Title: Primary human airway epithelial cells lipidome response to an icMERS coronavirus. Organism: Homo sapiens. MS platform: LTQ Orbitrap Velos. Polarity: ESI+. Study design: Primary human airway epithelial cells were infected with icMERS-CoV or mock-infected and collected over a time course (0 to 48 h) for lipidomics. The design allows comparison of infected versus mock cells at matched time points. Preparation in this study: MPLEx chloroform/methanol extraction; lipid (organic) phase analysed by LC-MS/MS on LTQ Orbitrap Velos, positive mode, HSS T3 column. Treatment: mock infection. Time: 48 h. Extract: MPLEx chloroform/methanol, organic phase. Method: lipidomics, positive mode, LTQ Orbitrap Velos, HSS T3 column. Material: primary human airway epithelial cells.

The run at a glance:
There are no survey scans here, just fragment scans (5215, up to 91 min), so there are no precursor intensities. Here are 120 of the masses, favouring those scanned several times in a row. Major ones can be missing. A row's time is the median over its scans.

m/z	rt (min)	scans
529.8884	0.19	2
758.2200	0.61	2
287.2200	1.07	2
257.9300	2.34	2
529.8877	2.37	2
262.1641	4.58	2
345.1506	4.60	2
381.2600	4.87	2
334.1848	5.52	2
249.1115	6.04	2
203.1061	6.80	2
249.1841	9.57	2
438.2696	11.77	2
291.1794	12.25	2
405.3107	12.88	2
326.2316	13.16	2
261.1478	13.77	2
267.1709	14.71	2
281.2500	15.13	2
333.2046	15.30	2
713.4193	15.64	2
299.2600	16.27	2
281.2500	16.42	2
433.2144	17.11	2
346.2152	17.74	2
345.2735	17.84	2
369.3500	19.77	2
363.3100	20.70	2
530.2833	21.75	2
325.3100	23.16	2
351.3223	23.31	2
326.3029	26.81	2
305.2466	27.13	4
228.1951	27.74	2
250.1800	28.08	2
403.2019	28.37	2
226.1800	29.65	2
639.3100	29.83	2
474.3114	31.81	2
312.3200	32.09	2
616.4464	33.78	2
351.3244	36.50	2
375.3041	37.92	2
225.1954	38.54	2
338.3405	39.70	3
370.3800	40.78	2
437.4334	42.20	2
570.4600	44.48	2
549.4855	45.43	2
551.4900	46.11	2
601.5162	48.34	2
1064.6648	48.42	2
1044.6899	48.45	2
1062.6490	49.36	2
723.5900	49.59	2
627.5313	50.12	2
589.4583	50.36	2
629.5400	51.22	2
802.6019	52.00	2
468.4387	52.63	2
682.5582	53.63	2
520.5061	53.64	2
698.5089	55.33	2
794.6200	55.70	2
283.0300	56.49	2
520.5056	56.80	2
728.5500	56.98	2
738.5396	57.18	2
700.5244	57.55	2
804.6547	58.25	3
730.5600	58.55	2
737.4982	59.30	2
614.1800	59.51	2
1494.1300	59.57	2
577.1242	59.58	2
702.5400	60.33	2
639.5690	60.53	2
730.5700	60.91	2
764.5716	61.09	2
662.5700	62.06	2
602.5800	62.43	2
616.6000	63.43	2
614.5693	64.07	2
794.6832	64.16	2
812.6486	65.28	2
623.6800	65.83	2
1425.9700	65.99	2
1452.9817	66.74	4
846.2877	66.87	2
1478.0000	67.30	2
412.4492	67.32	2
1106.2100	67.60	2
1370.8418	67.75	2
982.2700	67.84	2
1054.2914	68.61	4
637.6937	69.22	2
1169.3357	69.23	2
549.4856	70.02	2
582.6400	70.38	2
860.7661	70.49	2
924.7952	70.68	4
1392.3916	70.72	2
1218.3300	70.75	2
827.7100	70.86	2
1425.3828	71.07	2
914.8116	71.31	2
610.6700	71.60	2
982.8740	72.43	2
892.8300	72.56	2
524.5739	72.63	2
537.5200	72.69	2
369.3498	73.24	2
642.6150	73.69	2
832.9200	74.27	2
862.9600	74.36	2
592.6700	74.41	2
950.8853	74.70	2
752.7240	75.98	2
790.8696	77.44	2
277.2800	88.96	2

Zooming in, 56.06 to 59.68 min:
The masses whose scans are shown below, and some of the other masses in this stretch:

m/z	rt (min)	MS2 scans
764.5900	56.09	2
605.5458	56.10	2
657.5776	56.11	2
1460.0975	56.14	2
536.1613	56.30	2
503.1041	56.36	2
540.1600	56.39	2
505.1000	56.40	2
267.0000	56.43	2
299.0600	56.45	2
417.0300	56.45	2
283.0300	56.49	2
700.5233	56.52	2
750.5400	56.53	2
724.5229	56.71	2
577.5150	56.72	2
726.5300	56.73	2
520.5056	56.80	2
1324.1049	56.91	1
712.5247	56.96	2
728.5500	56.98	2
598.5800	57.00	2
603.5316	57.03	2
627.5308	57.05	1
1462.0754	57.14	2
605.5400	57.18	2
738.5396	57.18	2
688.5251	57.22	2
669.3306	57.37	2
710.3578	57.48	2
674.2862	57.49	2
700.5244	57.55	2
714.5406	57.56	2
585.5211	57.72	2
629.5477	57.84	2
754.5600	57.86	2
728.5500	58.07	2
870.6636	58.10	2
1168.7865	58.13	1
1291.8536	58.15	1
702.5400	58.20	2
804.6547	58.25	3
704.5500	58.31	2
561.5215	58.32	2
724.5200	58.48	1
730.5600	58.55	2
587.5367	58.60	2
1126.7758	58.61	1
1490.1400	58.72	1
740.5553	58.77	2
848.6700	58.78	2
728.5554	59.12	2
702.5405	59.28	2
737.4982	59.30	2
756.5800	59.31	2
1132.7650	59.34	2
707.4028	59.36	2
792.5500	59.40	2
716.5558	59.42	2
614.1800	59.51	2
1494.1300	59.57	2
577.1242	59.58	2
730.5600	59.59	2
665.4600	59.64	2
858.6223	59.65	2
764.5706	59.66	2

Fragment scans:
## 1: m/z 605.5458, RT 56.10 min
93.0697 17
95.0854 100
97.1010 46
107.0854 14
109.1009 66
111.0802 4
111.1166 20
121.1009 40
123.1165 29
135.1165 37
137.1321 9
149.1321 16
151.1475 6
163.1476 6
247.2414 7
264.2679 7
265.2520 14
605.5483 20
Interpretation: Ion C39H73O4+, likely [M+H-H2O]+ of C39H74O5; structure open. Confidence 0.95. Class: Glycerolipids.
Peaks: 93.0697 = C7H9+; 95.0854 = C7H11+; 97.1010 = C7H13+; 107.0854 = C8H11+; 109.1009 = C8H13+; 111.1166 = C8H15+; 121.1009 = C9H13+; 123.1165 = C9H15+; 135.1165 = C10H15+; 137.1321 = C10H17+; 149.1321 = C11H17+; 151.1475 = C11H19+; 163.1476 = C12H19+; 247.2414 = C18H31+; 265.2520 = C18H33O+; 605.5483 = C39H73O4+ precursor

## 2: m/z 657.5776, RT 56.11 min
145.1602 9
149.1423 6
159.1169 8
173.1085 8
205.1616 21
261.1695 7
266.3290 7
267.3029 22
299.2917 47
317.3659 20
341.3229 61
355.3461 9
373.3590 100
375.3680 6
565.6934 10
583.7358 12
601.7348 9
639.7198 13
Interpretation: Ion formula C43H77O4+; adduct and structure open. A better scan would help confirm this.

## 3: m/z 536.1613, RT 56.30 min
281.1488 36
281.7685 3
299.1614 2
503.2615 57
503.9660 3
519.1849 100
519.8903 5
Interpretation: Likely siloxane background ion. A better scan would help confirm this. Confidence 0.93.

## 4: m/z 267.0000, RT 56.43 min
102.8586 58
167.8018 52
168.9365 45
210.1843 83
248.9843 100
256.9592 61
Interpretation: Likely inorganic or metal-containing ion. Confidence 0.65.

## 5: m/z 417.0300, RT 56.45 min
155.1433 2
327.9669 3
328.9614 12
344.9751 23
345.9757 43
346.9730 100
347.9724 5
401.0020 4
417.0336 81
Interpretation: Likely inorganic or metal-containing ion. Confidence 0.80.

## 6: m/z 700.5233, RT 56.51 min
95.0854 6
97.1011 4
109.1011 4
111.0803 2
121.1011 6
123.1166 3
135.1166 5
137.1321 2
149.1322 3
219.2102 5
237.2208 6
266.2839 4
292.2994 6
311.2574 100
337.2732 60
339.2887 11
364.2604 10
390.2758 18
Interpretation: Ion C39H75NO7P+, likely [M+H]+ of C39H74NO7P; structure open. Confidence 0.98. Class: Glycerophospholipids.
Peaks: 95.0854 = C7H11+; 97.1011 = C7H13+; 121.1011 = C9H13+; 135.1166 = C10H15+; 219.2102 = C16H27+; 237.2208 = C16H29O+; 266.2839 = C18H36N+; 292.2994 = C20H38N+; 311.2574 = C19H35O3+; 337.2732 = C21H37O3+; 339.2887 = C21H39O3+; 364.2604 = C18H39NO4P+; 390.2758 = C20H41NO4P+

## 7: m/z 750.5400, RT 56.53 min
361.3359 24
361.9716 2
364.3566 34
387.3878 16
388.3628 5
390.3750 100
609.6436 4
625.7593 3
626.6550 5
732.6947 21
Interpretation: Ion formula C43H77NO7P+; adduct and structure open. A better scan would help confirm this.

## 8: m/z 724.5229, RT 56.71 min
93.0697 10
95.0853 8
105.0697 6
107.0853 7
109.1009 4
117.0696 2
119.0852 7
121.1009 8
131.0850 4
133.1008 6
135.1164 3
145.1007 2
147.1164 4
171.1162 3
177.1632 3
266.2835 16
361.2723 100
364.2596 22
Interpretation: Ion formula C41H75NO7P+; adduct and structure open. Confidence 1.00.
Peaks: 93.0697 = C7H9+; 95.0853 = C7H11+; 105.0697 = C8H9+; 107.0853 = C8H11+; 109.1009 = C8H13+; 119.0852 = C9H11+; 121.1009 = C9H13+; 133.1008 = C10H13+; 266.2835 = C18H36N+; 361.2723 = C23H37O3+; 364.2596 = C18H39NO4P+

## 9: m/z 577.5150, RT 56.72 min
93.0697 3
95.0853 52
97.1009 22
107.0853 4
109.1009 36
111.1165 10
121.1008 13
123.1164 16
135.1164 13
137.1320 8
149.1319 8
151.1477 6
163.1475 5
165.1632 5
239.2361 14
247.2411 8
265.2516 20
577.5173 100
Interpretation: Ion formula C37H69O4+; adduct and structure open. Confidence 1.00. Class: Glycerolipids.
Peaks: 93.0697 = C7H9+; 95.0853 = C7H11+; 97.1009 = C7H13+; 107.0853 = C8H11+; 109.1009 = C8H13+; 111.1165 = C8H15+; 121.1008 = C9H13+; 123.1164 = C9H15+; 135.1164 = C10H15+; 137.1320 = C10H17+; 149.1319 = C11H17+; 151.1477 = C11H19+; 163.1475 = C12H19+; 165.1632 = C12H21+; 239.2361 = C16H31O+; 247.2411 = C18H31+; 265.2516 = C18H33O+; 577.5173 = C37H69O4+ precursor

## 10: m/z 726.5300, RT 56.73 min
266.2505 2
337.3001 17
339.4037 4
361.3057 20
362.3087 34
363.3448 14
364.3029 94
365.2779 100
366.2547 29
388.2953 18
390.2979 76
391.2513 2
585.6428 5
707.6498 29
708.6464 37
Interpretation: Best ion formula, uncertain: C41H75NO7P+. The selected precursor is its M+2 isotope peak.

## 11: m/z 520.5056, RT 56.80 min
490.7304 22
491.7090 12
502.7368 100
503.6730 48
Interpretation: Best ion formula, uncertain: C34H66NO2+. Some main peaks are unassigned, so the spectrum may be mixed.

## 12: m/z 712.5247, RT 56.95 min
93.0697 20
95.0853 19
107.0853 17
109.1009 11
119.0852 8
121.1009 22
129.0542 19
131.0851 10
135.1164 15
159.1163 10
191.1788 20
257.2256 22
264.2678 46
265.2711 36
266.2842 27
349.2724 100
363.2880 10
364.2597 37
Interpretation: Ion formula C40H75NO7P+; adduct and structure open. Confidence 0.99. Class: Glycerophospholipids.
Peaks: 93.0697 = C7H9+; 95.0853 = C7H11+; 107.0853 = C8H11+; 109.1009 = C8H13+; 119.0852 = C9H11+; 121.1009 = C9H13+; 129.0542 = C6H9O3+; 131.0851 = C10H11+; 135.1164 = C10H15+; 159.1163 = C12H15+; 191.1788 = C14H23+; 257.2256 = C19H29+; 264.2678 = C18H34N+; 266.2842 = C18H36N+; 349.2724 = C22H37O3+; 363.2880 = C23H39O3+; 364.2597 = C18H39NO4P+

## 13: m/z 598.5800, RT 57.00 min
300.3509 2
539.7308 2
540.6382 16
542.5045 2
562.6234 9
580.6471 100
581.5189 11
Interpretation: Likely inorganic or metal-containing ion. Confidence 0.65.

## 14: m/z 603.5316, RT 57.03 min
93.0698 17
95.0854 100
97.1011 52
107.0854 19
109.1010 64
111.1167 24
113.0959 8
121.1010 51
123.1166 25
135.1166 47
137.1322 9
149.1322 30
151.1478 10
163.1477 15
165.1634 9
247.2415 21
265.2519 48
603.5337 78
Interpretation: Ion C39H71O4+, likely [M+H-H2O]+ of C39H72O5; structure open. Confidence 0.87. Class: Glycerolipids.
Peaks: 93.0698 = C7H9+; 95.0854 = C7H11+; 97.1011 = C7H13+; 107.0854 = C8H11+; 109.1010 = C8H13+; 111.1167 = C8H15+; 113.0959 = C7H13O+; 121.1010 = C9H13+; 123.1166 = C9H15+; 135.1166 = C10H15+; 137.1322 = C10H17+; 149.1322 = C11H17+; 151.1478 = C11H19+; 163.1477 = C12H19+; 165.1634 = C12H21+; 247.2415 = C18H31+; 265.2519 = C18H33O+; 603.5337 = C39H71O4+ precursor

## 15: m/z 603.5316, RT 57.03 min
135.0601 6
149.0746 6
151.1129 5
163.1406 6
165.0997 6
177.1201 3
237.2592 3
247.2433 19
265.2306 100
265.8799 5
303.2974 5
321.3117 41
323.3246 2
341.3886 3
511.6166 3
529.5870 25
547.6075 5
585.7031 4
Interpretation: Ion formula C39H71O4+; adduct and structure open. A better scan would help confirm this. Some main peaks are unassigned, so the spectrum may be mixed.

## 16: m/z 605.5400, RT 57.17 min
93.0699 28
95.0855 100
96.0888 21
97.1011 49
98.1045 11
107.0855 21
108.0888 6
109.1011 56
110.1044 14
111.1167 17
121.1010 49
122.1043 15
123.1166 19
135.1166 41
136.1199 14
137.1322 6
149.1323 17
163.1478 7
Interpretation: Fragments with one fitting formula: 163.1478 C12H19+, 149.1323 C11H17+, 137.1322 C10H17+, 135.1166 C10H15+, 123.1166 C9H15+, 121.1010 C9H13+, 111.1167 C8H15+, 109.1011 C8H13+, 107.0855 C8H11+, 97.1011 C7H13+, 95.0855 C7H11+, 93.0699 C7H9+.

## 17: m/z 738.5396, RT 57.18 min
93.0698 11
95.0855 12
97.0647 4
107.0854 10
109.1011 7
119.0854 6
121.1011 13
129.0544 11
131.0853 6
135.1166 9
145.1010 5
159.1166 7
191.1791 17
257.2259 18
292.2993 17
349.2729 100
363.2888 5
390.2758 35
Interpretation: Ion C42H77NO7P+, likely [M+H]+ of C42H76NO7P; structure open. Confidence 0.98. Class: Glycerophospholipids.
Peaks: 93.0698 = C7H9+; 95.0855 = C7H11+; 97.0647 = C6H9O+; 107.0854 = C8H11+; 109.1011 = C8H13+; 119.0854 = C9H11+; 121.1011 = C9H13+; 129.0544 = C6H9O3+; 131.0853 = C10H11+; 135.1166 = C10H15+; 145.1010 = C11H13+; 159.1166 = C12H15+; 191.1791 = C14H23+; 257.2259 = C19H29+; 292.2993 = C20H38N+; 349.2729 = C22H37O3+; 363.2888 = C23H39O3+; 390.2758 = C20H41NO4P+

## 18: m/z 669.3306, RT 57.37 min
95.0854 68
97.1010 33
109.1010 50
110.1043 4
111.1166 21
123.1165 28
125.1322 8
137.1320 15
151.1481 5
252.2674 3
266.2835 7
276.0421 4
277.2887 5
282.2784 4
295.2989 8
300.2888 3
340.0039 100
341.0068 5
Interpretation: Fragments with one fitting formula: 137.1320 C10H17+, 125.1322 C9H17+, 123.1165 C9H15+, 111.1166 C8H15+, 109.1010 C8H13+, 97.1010 C7H13+, 95.0854 C7H11+.

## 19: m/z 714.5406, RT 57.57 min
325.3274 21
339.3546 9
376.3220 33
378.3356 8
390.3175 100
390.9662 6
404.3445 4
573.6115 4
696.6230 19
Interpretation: Ion formula C40H77NO7P+; adduct and structure open. A better scan would help confirm this.

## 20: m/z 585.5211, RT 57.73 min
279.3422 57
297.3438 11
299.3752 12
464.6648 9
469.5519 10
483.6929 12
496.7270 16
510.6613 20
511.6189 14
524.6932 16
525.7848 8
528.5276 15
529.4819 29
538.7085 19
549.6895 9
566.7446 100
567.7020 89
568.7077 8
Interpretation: Likely inorganic or metal-containing ion. Confidence 0.65.

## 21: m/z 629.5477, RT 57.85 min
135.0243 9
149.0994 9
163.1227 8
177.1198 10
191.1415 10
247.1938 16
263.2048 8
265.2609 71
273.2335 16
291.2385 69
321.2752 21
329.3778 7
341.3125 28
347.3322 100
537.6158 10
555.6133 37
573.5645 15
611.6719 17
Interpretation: Ion formula C41H73O4+; adduct and structure open. A better scan would help confirm this.

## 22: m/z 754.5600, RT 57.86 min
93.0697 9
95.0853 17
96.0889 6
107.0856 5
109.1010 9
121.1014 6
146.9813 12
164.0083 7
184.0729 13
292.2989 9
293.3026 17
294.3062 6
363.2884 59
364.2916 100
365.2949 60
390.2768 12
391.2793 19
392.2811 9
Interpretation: Fragments with one fitting formula: 121.1014 C9H13+, 109.1010 C8H13+, 107.0856 C8H11+, 95.0853 C7H11+, 93.0697 C7H9+.

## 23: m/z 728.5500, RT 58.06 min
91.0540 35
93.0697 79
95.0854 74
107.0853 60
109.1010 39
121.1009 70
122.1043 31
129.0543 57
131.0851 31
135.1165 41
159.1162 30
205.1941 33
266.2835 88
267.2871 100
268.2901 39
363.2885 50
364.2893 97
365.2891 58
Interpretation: Fragments with one fitting formula: 159.1162 C12H15+, 135.1165 C10H15+, 131.0851 C10H11+, 129.0543 C6H9O3+, 121.1009 C9H13+, 109.1010 C8H13+, 107.0853 C8H11+, 95.0854 C7H11+, 93.0697 C7H9+, 91.0540 C7H7+. Commonly read as 91.0540 (benzyl or tropylium), though other structures fit.

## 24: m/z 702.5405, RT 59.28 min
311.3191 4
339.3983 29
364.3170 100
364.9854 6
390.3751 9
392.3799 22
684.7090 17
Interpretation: Ion formula C39H77NO7P+; adduct and structure open. A better scan would help confirm this. Some main peaks are unassigned, so the spectrum may be mixed.

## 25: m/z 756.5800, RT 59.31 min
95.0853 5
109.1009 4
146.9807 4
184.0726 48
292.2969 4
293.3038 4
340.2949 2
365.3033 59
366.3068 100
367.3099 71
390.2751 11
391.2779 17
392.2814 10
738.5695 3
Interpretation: Unassigned.

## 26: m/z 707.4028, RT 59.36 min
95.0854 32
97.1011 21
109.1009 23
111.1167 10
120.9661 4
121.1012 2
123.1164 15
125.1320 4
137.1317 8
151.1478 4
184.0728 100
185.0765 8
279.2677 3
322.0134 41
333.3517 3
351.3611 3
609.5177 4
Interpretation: Candidate ion formulas, none certain: C44H55N2O6+, score 0.11. Fragments with one fitting formula: 137.1317 C10H17+, 123.1164 C9H15+, 111.1167 C8H15+, 109.1009 C8H13+, 97.1011 C7H13+, 95.0854 C7H11+.

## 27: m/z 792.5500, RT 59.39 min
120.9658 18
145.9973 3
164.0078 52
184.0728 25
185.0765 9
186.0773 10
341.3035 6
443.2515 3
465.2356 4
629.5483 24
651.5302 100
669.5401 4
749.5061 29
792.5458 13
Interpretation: Best ion formula, uncertain: C43H80NNaO8P+. Confidence 0.82. Class: Glycerophospholipids.
Peaks: 164.0078 = C2H8NNaO4P+; 341.3035 = C21H41O3+; 651.5302 = C41H72NaO4+; 749.5061 = C41H75NaO8P+ (loss of C2H5N); 792.5458 = C43H80NNaO8P+ precursor

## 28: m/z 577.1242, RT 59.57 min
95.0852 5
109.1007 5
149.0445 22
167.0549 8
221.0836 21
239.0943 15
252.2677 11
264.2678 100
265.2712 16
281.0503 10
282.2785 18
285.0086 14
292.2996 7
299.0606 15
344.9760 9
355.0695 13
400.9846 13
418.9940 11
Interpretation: Fragments with one fitting formula: 109.1007 C8H13+, 95.0852 C7H11+.

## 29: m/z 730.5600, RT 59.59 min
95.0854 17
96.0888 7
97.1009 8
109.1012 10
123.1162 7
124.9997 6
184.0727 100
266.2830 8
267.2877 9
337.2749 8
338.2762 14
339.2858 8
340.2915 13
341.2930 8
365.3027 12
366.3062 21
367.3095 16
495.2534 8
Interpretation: Fragments with one fitting formula: 123.1162 C9H15+, 109.1012 C8H13+, 97.1009 C7H13+, 95.0854 C7H11+.

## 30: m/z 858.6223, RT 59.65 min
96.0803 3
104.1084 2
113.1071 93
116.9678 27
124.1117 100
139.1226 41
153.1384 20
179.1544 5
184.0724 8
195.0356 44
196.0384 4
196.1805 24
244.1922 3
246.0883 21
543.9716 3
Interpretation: Fragments with one fitting formula: 153.1384 C9H17N2+, 139.1226 C8H15N2+, 124.1117 C8H14N+, 113.1071 C6H13N2+.

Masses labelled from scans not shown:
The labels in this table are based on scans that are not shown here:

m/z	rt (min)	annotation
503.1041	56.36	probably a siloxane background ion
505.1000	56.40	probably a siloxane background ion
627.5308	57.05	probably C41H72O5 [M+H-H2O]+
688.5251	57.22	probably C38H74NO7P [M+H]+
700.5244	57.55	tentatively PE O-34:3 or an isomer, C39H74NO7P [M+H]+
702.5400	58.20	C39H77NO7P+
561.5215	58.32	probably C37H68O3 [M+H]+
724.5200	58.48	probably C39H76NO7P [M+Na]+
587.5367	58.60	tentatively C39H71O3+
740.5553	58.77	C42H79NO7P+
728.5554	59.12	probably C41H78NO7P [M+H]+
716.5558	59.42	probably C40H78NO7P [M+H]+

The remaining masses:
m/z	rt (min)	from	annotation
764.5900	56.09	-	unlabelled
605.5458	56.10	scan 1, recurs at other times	probably C39H74O5 [M+H-H2O]+ (perhaps background, or a peak's tail)
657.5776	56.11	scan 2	probably C43H77O4+
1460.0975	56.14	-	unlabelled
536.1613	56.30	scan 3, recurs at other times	probably a siloxane background ion (perhaps background, or a peak's tail)
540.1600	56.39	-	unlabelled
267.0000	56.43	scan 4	probably an inorganic or metal-containing ion
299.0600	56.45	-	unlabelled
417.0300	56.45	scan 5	probably an inorganic or metal-containing ion
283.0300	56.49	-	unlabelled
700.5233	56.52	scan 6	probably C39H74NO7P [M+H]+
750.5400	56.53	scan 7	probably C43H77NO7P+
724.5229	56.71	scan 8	C41H75NO7P+
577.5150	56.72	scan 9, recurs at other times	C37H69O4+ (perhaps background, or a peak's tail)
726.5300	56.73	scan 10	perhaps an isotope peak of C41H75NO7P+
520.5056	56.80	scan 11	tentatively C34H66NO2+ (the spectrum may be mixed)
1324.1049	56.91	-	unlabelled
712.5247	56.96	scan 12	C40H75NO7P+
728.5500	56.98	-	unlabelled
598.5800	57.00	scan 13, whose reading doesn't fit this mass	unlabelled
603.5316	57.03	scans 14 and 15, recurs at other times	probably C39H72O5 [M+H-H2O]+ (perhaps background, or a peak's tail)
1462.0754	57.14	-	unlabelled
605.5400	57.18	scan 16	unlabelled
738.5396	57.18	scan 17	probably C42H76NO7P [M+H]+
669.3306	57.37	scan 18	unlabelled
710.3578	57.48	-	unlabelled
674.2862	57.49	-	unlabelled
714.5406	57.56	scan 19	probably C40H77NO7P+
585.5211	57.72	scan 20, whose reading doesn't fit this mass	unlabelled
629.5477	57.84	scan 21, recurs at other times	probably C41H73O4+ (perhaps background, or a peak's tail)
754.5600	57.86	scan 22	unlabelled
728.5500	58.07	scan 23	unlabelled
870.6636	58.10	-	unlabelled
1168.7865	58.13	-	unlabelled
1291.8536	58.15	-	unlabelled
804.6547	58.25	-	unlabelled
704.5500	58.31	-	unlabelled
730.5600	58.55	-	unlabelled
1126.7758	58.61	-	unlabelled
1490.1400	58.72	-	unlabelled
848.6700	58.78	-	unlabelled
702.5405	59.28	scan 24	probably C39H77NO7P+ (the spectrum may be mixed)
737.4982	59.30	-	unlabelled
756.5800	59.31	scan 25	unlabelled
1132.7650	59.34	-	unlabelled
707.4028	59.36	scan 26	unlabelled
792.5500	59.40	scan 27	tentatively C43H80NNaO8P+
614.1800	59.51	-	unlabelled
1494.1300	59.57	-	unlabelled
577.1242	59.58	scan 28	unlabelled
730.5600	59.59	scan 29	unlabelled
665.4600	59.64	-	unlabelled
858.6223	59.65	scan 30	unlabelled
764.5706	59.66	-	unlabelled